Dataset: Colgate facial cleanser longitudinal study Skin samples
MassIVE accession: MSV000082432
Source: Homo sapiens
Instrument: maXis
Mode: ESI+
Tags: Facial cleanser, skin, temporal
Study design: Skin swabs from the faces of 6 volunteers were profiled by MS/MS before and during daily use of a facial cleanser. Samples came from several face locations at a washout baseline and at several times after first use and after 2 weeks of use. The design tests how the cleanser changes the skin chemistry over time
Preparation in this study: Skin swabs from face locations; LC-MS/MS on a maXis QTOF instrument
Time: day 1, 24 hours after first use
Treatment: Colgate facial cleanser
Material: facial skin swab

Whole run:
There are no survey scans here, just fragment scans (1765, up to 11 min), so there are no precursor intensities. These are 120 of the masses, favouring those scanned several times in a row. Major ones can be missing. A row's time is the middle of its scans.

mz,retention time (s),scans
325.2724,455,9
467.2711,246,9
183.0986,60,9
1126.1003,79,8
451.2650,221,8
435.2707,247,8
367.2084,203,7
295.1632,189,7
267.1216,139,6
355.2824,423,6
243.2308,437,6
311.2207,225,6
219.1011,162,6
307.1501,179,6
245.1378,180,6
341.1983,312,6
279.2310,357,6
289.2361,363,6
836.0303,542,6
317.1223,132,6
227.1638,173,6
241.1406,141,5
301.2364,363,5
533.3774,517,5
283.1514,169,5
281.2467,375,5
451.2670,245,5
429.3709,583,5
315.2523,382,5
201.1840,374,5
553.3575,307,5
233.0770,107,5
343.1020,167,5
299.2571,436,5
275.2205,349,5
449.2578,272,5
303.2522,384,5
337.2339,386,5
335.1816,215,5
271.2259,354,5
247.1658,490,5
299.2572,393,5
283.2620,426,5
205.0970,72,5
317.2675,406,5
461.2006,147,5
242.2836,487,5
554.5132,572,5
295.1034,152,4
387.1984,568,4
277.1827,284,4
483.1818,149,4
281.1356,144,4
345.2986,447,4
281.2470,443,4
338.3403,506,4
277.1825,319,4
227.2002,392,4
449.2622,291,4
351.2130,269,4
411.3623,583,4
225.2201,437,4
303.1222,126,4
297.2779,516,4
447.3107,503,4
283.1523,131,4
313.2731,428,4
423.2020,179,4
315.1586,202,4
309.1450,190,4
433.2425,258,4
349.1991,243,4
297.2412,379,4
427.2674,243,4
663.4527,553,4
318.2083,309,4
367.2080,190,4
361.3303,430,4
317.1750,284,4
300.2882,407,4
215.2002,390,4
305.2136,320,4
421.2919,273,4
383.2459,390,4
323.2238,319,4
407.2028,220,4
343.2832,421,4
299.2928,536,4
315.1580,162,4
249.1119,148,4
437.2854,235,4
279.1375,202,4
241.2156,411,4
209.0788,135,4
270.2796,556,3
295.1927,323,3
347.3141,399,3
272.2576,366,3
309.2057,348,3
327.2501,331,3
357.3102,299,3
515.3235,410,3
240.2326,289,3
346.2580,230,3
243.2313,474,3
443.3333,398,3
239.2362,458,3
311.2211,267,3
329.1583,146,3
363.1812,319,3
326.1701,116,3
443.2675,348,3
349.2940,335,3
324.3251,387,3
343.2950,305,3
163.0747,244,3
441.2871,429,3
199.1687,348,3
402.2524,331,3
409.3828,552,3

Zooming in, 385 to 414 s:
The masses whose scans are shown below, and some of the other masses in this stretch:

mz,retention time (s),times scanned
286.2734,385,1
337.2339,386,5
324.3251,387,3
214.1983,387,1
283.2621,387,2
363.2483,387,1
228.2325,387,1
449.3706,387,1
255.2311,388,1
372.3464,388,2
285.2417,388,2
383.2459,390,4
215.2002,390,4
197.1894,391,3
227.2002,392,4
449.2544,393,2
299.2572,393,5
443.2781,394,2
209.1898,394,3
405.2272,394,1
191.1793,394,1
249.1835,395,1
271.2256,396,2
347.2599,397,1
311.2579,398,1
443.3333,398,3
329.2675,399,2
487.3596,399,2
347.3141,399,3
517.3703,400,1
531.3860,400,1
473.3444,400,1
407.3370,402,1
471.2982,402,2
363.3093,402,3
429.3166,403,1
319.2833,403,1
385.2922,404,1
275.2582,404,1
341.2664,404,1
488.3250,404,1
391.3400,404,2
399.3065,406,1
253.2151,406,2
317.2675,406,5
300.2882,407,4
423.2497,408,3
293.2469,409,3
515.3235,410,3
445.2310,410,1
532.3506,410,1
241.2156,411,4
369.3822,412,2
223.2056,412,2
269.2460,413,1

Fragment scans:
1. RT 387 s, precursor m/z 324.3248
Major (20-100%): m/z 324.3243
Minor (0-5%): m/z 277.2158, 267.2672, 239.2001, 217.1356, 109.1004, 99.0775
Best ion formula, uncertain: C21H42NO+. This scan alone may not settle the call.

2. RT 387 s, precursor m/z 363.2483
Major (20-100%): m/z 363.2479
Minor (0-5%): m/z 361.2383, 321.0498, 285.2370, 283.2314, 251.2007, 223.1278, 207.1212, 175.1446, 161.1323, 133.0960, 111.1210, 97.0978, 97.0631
Best ion formula, uncertain: C20H36NaO4+. This scan alone may not settle the call.

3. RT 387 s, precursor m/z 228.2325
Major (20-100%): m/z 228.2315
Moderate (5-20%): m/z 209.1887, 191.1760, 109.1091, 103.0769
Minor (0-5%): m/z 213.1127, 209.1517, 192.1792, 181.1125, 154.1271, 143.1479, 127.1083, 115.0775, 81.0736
Best ion formula, uncertain: C14H30NO+. This scan alone may not settle the call.

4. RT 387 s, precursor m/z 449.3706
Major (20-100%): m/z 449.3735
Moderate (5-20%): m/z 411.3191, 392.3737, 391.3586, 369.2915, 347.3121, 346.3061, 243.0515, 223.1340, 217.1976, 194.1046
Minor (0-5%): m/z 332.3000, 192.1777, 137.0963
The ion is C25H50N2NaO3+. Another ion of the same compound would help confirm this.

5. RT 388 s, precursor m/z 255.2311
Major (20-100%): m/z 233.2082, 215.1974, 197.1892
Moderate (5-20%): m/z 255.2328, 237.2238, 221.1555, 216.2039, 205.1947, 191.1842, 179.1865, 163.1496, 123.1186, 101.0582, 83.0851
The ion is C16H31O2+. This scan alone may not settle the call. Some main peaks are unassigned, so the spectrum may be mixed.

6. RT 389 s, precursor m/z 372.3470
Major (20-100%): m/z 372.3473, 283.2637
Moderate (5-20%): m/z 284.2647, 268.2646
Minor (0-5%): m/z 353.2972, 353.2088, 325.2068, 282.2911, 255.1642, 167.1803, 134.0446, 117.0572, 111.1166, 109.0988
[M]+ of C22H46NO3; a weak lead is 2-hexadecanoyloxyethyl-(2-hydroxyethyl)-dimethylazanium, CCCCCCCCCCCCCCCC(=O)OCC[N+](C)(C)CCO or something close to it. Estimated probability 0.58. Class: Organonitrogen compounds.
Annotated peaks:
m/z 372.3473 precursor
m/z 283.2637 C18H35O2+ (C4H11NO lost)
m/z 268.2646 C17H34NO+ (C5H12O2 lost)

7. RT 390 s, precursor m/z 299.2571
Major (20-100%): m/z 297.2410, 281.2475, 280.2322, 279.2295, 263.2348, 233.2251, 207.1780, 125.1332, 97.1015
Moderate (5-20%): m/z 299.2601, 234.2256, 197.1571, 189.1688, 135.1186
The ion is C18H35O3+.

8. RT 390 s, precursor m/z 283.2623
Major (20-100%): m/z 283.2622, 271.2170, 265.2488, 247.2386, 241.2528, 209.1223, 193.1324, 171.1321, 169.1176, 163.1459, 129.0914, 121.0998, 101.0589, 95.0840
Likely formula C18H34O2 ([M+H]+, ion C18H35O2+). Some main peaks are unassigned, so the spectrum may be mixed.

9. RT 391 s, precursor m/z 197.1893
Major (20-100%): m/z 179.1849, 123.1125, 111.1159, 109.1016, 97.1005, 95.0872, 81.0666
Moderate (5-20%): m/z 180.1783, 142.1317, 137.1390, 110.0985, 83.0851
Small ions: 111.1159 C8H15+, 109.1016 C8H13+, 97.1005 C7H13+, 83.0851 C6H11+. No confident formula. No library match.

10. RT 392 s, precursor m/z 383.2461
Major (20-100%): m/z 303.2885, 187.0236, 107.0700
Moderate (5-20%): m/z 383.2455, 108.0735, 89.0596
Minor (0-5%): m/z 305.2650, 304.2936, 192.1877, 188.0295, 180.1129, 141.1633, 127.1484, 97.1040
Likely 2-(2-tetradecoxyethoxy)ethyl hydrogen sulfate, CCCCCCCCCCCCCCOCCOCCOS(=O)(=O)O or a close isomer (C18H38O6S, [M+H]+). Estimated probability 0.75. Class: Organic sulfuric acids and derivatives.
Annotated peaks:
m/z 383.2455 precursor
m/z 303.2885 C18H39O3+ (SO3 lost)
m/z 107.0700 C4H11O3+
m/z 89.0596 C4H9O2+

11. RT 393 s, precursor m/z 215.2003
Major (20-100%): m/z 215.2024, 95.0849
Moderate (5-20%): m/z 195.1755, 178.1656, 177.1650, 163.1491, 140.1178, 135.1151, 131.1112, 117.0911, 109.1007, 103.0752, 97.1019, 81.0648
Small ions: 97.1019 C7H13+. No confident formula. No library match.

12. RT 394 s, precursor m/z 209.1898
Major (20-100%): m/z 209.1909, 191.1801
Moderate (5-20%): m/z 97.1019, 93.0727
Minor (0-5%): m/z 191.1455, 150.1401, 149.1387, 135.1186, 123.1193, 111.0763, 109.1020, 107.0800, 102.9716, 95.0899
The ion is C14H25O+. This scan alone may not settle the call. Estimated probability 0.98.
Annotated peaks:
m/z 209.1909 precursor
m/z 191.1801 C14H23+ (H2O lost)
m/z 109.1020 C8H13+ (C6H12O lost)
m/z 97.1019 C7H13+ (C7H12O lost)

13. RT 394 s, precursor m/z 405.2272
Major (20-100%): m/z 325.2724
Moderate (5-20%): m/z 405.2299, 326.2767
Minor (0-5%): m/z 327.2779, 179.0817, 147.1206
Comes out with scan 10, and together they fit one molecule, C18H38O6S, as [M+H]+ there and [M+Na]+ here. So this ion is probably C18H38NaO6S+.
Chance of each structure for C18H38O6S [M+Na]+:
2-(2-tetradecoxyethoxy)ethyl hydrogen sulfate, CCCCCCCCCCCCCCOCCOCCOS(=O)(=O)O (0.27)
not listed (0.73)
Annotated peaks:
m/z 405.2299 precursor
m/z 325.2724 C18H38NaO3+ (SO3 lost)

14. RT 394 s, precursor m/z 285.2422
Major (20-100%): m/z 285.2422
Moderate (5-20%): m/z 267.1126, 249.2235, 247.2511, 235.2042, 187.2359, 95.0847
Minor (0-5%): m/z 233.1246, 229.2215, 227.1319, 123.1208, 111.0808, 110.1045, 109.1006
Best ion formula, uncertain: C17H33O3+.

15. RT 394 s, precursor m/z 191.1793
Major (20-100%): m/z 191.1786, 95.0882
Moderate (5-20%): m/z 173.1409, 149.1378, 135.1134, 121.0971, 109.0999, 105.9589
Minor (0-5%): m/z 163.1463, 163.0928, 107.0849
The ion is C14H23+. This scan alone may not settle the call.

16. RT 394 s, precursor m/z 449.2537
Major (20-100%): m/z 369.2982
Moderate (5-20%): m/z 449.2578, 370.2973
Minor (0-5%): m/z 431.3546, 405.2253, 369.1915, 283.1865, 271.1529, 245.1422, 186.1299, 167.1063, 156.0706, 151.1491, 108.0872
Likely 2-[2-(2-tetradecoxyethoxy)ethoxy]ethyl hydrogen sulfate, CCCCCCCCCCCCCCOCCOCCOCCOS(=O)(=O)O or a close isomer (C20H42O7S, [M+Na]+). Estimated probability 0.77. Class: Organic sulfuric acids and derivatives.
Annotated peaks:
m/z 449.2578 precursor
m/z 369.2982 C20H42NaO4+ (SO3 lost)

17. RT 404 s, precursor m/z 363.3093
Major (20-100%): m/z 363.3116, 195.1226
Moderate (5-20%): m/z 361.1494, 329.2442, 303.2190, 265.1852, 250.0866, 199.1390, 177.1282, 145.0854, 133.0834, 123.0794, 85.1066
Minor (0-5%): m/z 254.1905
[M+H]+ of C20H42O5; a weak lead is 3,6,9,12-Tetraoxatetracosan-1-ol, CCCCCCCCCCCCOCCOCCOCCOCCO or something close to it.

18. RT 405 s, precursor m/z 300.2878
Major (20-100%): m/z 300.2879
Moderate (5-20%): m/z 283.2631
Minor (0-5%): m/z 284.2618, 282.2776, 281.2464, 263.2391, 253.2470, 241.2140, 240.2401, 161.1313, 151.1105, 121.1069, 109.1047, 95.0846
[M+H]+ of C18H37NO2; a weak lead is Palmitoylethanolamide, CCCCCCCCCCCCCCCC(=O)NCCO or something close to it.

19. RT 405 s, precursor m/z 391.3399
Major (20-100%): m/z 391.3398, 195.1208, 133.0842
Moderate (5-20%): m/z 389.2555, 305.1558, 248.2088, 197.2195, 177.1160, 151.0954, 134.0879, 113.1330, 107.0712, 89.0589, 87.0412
Likely formula C22H46O5 ([M+H]+, ion C22H47O5+). Estimated probability 0.84.
Chance of each structure for C22H46O5 [M+H]+:
2-[2-[2-(2-tetradecoxyethoxy)ethoxy]ethoxy]ethanol, CCCCCCCCCCCCCCOCCOCCOCCOCCO (0.31)
2-[2-[2-(2-tetradecan-6-yloxyethoxy)ethoxy]ethoxy]ethanol, CCCCCCCCC(CCCCC)OCCOCCOCCOCCO (0.10)
2-[2-[2-(2-tetradecan-7-yloxyethoxy)ethoxy]ethoxy]ethanol, CCCCCCCC(CCCCCC)OCCOCCOCCOCCO (0.07)
1-[2-[2-[2-(2-hexoxyethoxy)ethoxy]ethoxy]ethoxy]octane, CCCCCCCCOCCOCCOCCOCCOCCCCCC (0.05)
2-[2-[2-(2-tetradecan-4-yloxyethoxy)ethoxy]ethoxy]ethanol, CCCCCCCCCCC(CCC)OCCOCCOCCOCCO (0.04)
not listed (0.43)
Annotated peaks:
m/z 391.3398 precursor
m/z 195.1208 C8H19O5+ (C14H28 lost)
m/z 151.0954 C6H15O4+
m/z 113.1330 C8H17+
m/z 107.0712 C4H11O3+

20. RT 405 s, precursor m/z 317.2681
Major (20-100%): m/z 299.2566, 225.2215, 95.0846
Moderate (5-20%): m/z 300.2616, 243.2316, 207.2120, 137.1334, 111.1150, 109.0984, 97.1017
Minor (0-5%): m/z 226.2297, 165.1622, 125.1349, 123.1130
Probably MG 15:0, C18H36O4, as [M+H]+. Estimated probability 0.80.
Annotated peaks:
m/z 299.2566 C18H35O3+ (H2O lost)
m/z 243.2316 C15H31O2+ (C3H6O2 lost)
m/z 225.2215 C15H29O+ (C3H8O3 lost)
m/z 207.2120 C15H27+
m/z 165.1622 C12H21+
m/z 137.1334 C10H17+
m/z 97.1017 C7H13+
m/z 95.0846 C7H11+

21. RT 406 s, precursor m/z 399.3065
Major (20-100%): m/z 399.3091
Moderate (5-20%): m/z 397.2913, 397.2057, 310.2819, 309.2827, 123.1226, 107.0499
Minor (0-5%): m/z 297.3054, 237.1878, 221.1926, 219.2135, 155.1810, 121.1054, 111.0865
Best ion formula, uncertain: C21H44NaO5+. Another ion of the same compound would help confirm this.

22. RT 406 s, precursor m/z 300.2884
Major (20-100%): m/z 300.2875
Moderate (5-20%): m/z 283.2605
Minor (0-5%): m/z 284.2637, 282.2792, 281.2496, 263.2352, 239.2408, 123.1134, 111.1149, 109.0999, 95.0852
Likely Palmitoylethanolamide, CCCCCCCCCCCCCCCC(=O)NCCO or a close isomer (C18H37NO2, [M+H]+). Estimated probability 0.72. Class: Organonitrogen compounds.
Annotated peaks:
m/z 300.2875 precursor
m/z 283.2605 C18H35O2+ (NH3 lost)
m/z 282.2792 C18H36NO+ (H2O lost)
m/z 109.0999 C8H13+
m/z 95.0852 C7H11+

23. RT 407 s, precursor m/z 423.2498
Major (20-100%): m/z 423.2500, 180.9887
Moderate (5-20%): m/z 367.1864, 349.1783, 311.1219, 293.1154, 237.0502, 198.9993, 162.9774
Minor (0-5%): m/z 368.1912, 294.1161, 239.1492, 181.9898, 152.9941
[M+H]+ of C20H39O7P, probably dibutyl 2-dibutoxyphosphorylbutanedioate, CCCCOC(=O)CC(C(=O)OCCCC)P(=O)(OCCCC)OCCCC. Estimated probability 0.76.
Chance of each structure for C20H39O7P [M+H]+:
dibutyl 2-dibutoxyphosphorylbutanedioate, CCCCOC(=O)CC(C(=O)OCCCC)P(=O)(OCCCC)OCCCC (0.76)
not listed (0.24)
Annotated peaks:
m/z 423.2500 precursor
m/z 367.1864 C16H32O7P+ (C4H8 lost)
m/z 349.1783 C16H30O6P+ (C4H10O lost)
m/z 293.1154 C12H22O6P+ (C8H18O lost)
m/z 237.0502 C8H14O6P+ (C12H26O lost)
m/z 198.9993 C4H8O7P+
m/z 180.9887 C4H6O6P+
m/z 152.9941 C3H6O5P+

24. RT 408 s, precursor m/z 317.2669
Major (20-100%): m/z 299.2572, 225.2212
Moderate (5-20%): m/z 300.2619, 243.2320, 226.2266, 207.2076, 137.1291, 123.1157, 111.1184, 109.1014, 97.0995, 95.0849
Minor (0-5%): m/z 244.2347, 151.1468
Probably MG 15:0, C18H36O4, as [M+H]+. Estimated probability 0.81.
Annotated peaks:
m/z 299.2572 C18H35O3+ (H2O lost)
m/z 243.2320 C15H31O2+ (C3H6O2 lost)
m/z 225.2212 C15H29O+ (C3H8O3 lost)
m/z 123.1157 C9H15+
m/z 109.1014 C8H13+
m/z 95.0849 C7H11+

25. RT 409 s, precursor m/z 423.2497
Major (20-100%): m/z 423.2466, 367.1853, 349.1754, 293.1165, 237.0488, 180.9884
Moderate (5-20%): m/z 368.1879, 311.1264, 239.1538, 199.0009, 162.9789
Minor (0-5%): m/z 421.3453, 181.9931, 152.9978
[M+H]+ of C20H39O7P, probably dibutyl 2-dibutoxyphosphorylbutanedioate, CCCCOC(=O)CC(C(=O)OCCCC)P(=O)(OCCCC)OCCCC. Estimated probability 0.75.
Chance of each structure for C20H39O7P [M+H]+:
dibutyl 2-dibutoxyphosphorylbutanedioate, CCCCOC(=O)CC(C(=O)OCCCC)P(=O)(OCCCC)OCCCC (0.75)
not listed (0.25)
Annotated peaks:
m/z 423.2466 precursor
m/z 367.1853 C16H32O7P+ (C4H8 lost)
m/z 349.1754 C16H30O6P+ (C4H10O lost)
m/z 311.1264 C12H24O7P+ (C8H16 lost)
m/z 293.1165 C12H22O6P+ (C8H18O lost)
m/z 180.9884 C4H6O6P+
m/z 162.9789 C4H4O5P+

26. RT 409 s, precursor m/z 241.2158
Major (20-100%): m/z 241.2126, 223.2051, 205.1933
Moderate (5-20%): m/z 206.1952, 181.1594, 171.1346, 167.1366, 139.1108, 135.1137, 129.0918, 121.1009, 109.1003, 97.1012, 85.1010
Mass differences fit H2O to 223.2051. Ranked ion formulas (unconfirmed): C15H29O2+ 0.94. If right, neutral C15H28O2, [M+H]+. If C15H29O2+: fragment formulas: 223.2051 C15H27O+, 205.1933 C15H25+, 181.1594 C12H21O+, 139.1108 C9H15O+, 129.0918 C7H13O2+, 121.1009 C9H13+, 109.1003 C8H13+, 97.1012 C7H13+, 85.1010 C6H13+. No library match.

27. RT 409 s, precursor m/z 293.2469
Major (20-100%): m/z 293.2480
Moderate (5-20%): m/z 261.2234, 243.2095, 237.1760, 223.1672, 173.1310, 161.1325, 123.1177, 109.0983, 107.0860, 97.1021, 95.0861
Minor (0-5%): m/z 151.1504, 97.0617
The ion is C19H33O2+.

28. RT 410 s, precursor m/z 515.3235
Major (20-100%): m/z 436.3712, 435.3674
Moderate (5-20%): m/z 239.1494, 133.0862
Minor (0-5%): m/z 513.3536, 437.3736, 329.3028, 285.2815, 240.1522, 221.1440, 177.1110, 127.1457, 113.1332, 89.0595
[M+H]+ of C24H50O9S; a weak lead is CCCCCCCCCCCCCCOCCOCCOCCOCCOCCOS(=O)(=O)O or something close to it. Estimated probability 0.62. Class: Organic sulfuric acids and derivatives.
Annotated peaks:
m/z 435.3674 C24H51O6+ (SO3 lost)
m/z 239.1494 C10H23O6+
m/z 133.0862 C6H13O3+

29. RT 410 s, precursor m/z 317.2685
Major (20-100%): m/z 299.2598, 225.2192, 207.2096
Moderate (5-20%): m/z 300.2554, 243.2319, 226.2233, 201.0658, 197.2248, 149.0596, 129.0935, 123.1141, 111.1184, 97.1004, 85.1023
Probably MG 15:0, C18H36O4, as [M+H]+. Estimated probability 0.77.
Annotated peaks:
m/z 299.2598 C18H35O3+ (H2O lost)
m/z 243.2319 C15H31O2+ (C3H6O2 lost)
m/z 225.2192 C15H29O+ (C3H8O3 lost)
m/z 207.2096 C15H27+
m/z 197.2248 C14H29+ (C4H8O4 lost)
m/z 97.1004 C7H13+
m/z 85.1023 C6H13+

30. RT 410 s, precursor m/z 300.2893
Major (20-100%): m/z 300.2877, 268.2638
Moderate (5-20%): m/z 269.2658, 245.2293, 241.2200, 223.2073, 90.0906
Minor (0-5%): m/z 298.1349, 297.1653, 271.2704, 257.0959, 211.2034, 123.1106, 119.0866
Likely formula C18H37NO2 ([M+H]+, ion C18H38NO2+). This scan alone may not settle the call. Estimated probability 0.73.
Annotated peaks:
m/z 300.2877 precursor
m/z 268.2638 C17H34NO+ (CH4O lost)
m/z 119.0866 C9H11+
m/z 90.0906 C4H12NO+

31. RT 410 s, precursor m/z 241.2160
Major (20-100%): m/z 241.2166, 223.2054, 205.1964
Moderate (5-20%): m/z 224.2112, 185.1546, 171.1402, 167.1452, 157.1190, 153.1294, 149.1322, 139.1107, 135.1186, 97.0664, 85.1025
Likely formula C15H28O2 ([M+H]+, ion C15H29O2+). This scan alone may not settle the call. Estimated probability 0.73.
Annotated peaks:
m/z 241.2166 precursor
m/z 223.2054 C15H27O+ (H2O lost)
m/z 205.1964 C15H25+ (2 H2O lost)
m/z 185.1546 C11H21O2+ (C4H8 lost)
m/z 139.1107 C9H15O+ (C6H14O lost)

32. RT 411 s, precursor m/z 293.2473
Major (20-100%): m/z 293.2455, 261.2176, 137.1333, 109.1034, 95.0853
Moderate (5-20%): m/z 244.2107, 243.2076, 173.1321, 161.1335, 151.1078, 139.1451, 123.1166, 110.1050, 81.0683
The ion is C19H33O2+.

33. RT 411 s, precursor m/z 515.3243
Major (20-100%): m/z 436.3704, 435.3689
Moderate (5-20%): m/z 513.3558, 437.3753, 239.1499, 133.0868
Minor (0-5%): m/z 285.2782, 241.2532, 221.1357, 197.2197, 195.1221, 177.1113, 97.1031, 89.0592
[M+H]+ of C24H50O9S; a weak lead is CCCCCCCCCCCCCCOCCOCCOCCOCCOCCOS(=O)(=O)O or something close to it. Estimated probability 0.62. Class: Organic sulfuric acids and derivatives.
Annotated peaks:
m/z 435.3689 C24H51O6+ (SO3 lost)
m/z 239.1499 C10H23O6+
m/z 177.1113 C8H17O4+
m/z 133.0868 C6H13O3+

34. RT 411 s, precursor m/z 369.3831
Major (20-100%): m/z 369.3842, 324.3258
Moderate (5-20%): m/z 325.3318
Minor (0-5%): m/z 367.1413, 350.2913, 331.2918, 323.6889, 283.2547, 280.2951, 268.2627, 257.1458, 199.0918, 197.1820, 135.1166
Likely Stearamidopropyl dimethylamine, CCCCCCCCCCCCCCCCCC(=O)NCCCN(C)C or a close isomer (C23H48N2O, [M+H]+). Estimated probability 0.80. Class: Fatty Acyls.
Annotated peaks:
m/z 369.3842 precursor
m/z 324.3258 C21H42NO+ (C2H7N lost)

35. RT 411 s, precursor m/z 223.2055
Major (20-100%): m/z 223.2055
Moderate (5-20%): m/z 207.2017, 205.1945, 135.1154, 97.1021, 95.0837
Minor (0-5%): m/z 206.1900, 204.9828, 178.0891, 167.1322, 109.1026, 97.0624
Comes out with scan 31, and together they fit one molecule, C15H28O2, as [M+H]+ there and [M+H-H2O]+ here. The ion is then C15H27O+.
Chance of each structure for C15H26O [M+H]+:
Guaiol(-), CC1CCC(C(C)(C)O)CC2=C1CCC2C (0.19)
Bisabolol, CC(C)=CCCC(C)(O)C1CC=C(C)CC1 (0.08)
Patchoulol, CC1CCC2(O)C(C)(C)C3CCC2(C)C1C3 (0.05)
not listed (0.68)
Annotated peaks:
m/z 223.2055 precursor
m/z 205.1945 C15H25+ (H2O lost)
m/z 135.1154 C10H15+ (C5H12O lost)
m/z 97.1021 C7H13+ (C8H14O lost)

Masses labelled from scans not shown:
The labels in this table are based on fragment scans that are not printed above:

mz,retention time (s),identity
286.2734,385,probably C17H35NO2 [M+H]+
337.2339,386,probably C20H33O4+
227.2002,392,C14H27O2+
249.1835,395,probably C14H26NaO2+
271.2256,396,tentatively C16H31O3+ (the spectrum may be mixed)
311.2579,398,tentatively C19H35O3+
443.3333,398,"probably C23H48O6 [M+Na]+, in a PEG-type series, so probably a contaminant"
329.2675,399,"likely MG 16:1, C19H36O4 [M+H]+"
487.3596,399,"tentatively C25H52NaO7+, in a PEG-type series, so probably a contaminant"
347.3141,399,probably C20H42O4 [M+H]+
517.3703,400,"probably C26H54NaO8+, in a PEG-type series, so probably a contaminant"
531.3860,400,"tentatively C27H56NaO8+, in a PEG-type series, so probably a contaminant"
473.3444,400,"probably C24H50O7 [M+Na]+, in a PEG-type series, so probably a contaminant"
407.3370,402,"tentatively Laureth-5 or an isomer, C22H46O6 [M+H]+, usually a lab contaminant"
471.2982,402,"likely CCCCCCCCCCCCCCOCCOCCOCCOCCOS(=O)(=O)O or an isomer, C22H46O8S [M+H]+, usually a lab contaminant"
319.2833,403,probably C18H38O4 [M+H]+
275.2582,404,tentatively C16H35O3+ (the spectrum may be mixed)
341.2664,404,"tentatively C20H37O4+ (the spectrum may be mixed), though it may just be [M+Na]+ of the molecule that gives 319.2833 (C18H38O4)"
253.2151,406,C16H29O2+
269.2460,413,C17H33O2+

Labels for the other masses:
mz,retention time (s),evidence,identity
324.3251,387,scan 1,tentatively C21H42NO+
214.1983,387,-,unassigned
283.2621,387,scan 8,probably C18H34O2 [M+H]+ (the spectrum may be mixed)
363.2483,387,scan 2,tentatively C20H36NaO4+
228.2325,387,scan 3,tentatively C14H30NO+
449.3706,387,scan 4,probably C25H50N2NaO3+
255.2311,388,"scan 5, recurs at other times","probably C16H31O2+ (the spectrum may be mixed) (perhaps background, or a peak's tail)"
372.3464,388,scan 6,"tentatively 2-hexadecanoyloxyethyl-(2-hydroxyethyl)-dimethylazanium or an isomer, C22H46NO3 [M]+"
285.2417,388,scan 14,tentatively C17H33O3+
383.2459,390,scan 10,"likely 2-(2-tetradecoxyethoxy)ethyl hydrogen sulfate or an isomer, C18H38O6S [M+H]+, usually a lab contaminant"
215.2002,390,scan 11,unassigned
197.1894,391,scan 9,unassigned
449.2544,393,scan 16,"likely 2-[2-(2-tetradecoxyethoxy)ethoxy]ethyl hydrogen sulfate or an isomer, C20H42O7S [M+Na]+, usually a lab contaminant"
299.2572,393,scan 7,probably C18H35O3+
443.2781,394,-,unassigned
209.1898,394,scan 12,probably C14H25O+
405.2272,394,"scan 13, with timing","probably [M+Na]+ of the molecule that gives 383.2459 (C18H38O6S), usually a lab contaminant"
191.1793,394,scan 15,probably C14H23+
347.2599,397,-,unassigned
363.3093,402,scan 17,"tentatively 3,6,9,12-Tetraoxatetracosan-1-ol or an isomer, C20H42O5 [M+H]+, usually a lab contaminant"
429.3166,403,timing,"probably [M+Na]+ of the molecule that gives 407.3370 (tentatively Laureth-5 or an isomer), usually a lab contaminant"
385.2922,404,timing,"probably [M+Na]+ of the molecule that gives 363.3093 (tentatively 3,6,9,12-Tetraoxatetracosan-1-ol or an isomer), usually a lab contaminant"
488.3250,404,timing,"probably [M+NH4]+ of the molecule that gives 471.2982 (likely CCCCCCCCCCCCCCOCCOCCOCCOCCOS(=O)(=O)O or an isomer), usually a lab contaminant"
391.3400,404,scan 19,probably C22H46O5 [M+H]+
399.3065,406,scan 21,"tentatively C21H44NaO5+, in a PEG-type series, so probably a contaminant"
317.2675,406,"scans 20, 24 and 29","likely MG 15:0, C18H36O4 [M+H]+"
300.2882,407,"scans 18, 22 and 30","likely Palmitoylethanolamide or an isomer, C18H37NO2 [M+H]+"
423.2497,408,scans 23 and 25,"likely dibutyl 2-dibutoxyphosphorylbutanedioate, C20H39O7P [M+H]+, usually a lab contaminant"
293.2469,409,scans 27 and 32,probably C19H33O2+
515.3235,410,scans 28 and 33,"tentatively CCCCCCCCCCCCCCOCCOCCOCCOCCOCCOS(=O)(=O)O or an isomer, C24H50O9S [M+H]+, usually a lab contaminant"
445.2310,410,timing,"probably [M+Na]+ of the molecule that gives 423.2497 (likely dibutyl 2-dibutoxyphosphorylbutanedioate), usually a lab contaminant"
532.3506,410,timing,"probably [M+NH4]+ of the molecule that gives 515.3235 (tentatively CCCCCCCCCCCCCCOCCOCCOCCOCCOCCOS(=O)(=O)O or an isomer), usually a lab contaminant"
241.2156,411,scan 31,probably C15H28O2 [M+H]+
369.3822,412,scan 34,"likely Stearamidopropyl dimethylamine or an isomer, C23H48N2O [M+H]+, usually a lab contaminant"
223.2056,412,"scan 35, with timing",probably [M+H-H2O]+ of the molecule that gives 241.2156 (C15H28O2)

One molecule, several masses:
- At 390 s, 2 masses probably come from one molecule, likely 2-(2-tetradecoxyethoxy)ethyl hydrogen sulfate or an isomer (C18H38O6S), usually a lab contaminant: 383.2459 [M+H]+ and 405.2272 [M+Na]+.
- At 402 s, 2 masses probably come from one molecule, tentatively Laureth-5 or an isomer (C22H46O6), usually a lab contaminant: 407.3370 [M+H]+ and 429.3166 [M+Na]+.
- At 402 s, 2 masses probably come from one molecule, likely CCCCCCCCCCCCCCOCCOCCOCCOCCOS(=O)(=O)O or an isomer (C22H46O8S), usually a lab contaminant: 471.2982 [M+H]+ and 488.3250 [M+NH4]+.
- At 402 s, 2 masses probably come from one molecule, tentatively 3,6,9,12-Tetraoxatetracosan-1-ol or an isomer (C20H42O5), usually a lab contaminant: 363.3093 [M+H]+ and 385.2922 [M+Na]+.
- At 408 s, 2 masses probably come from one molecule, likely dibutyl 2-dibutoxyphosphorylbutanedioate (C20H39O7P), usually a lab contaminant: 423.2497 [M+H]+ and 445.2310 [M+Na]+.
- At 410 s, 2 masses probably come from one molecule, tentatively CCCCCCCCCCCCCCOCCOCCOCCOCCOCCOS(=O)(=O)O or an isomer (C24H50O9S), usually a lab contaminant: 515.3235 [M+H]+ and 532.3506 [M+NH4]+.
- At 411 s, 2 masses probably come from one molecule, C15H28O2: 241.2156 [M+H]+ and 223.2056 [M+H-H2O]+.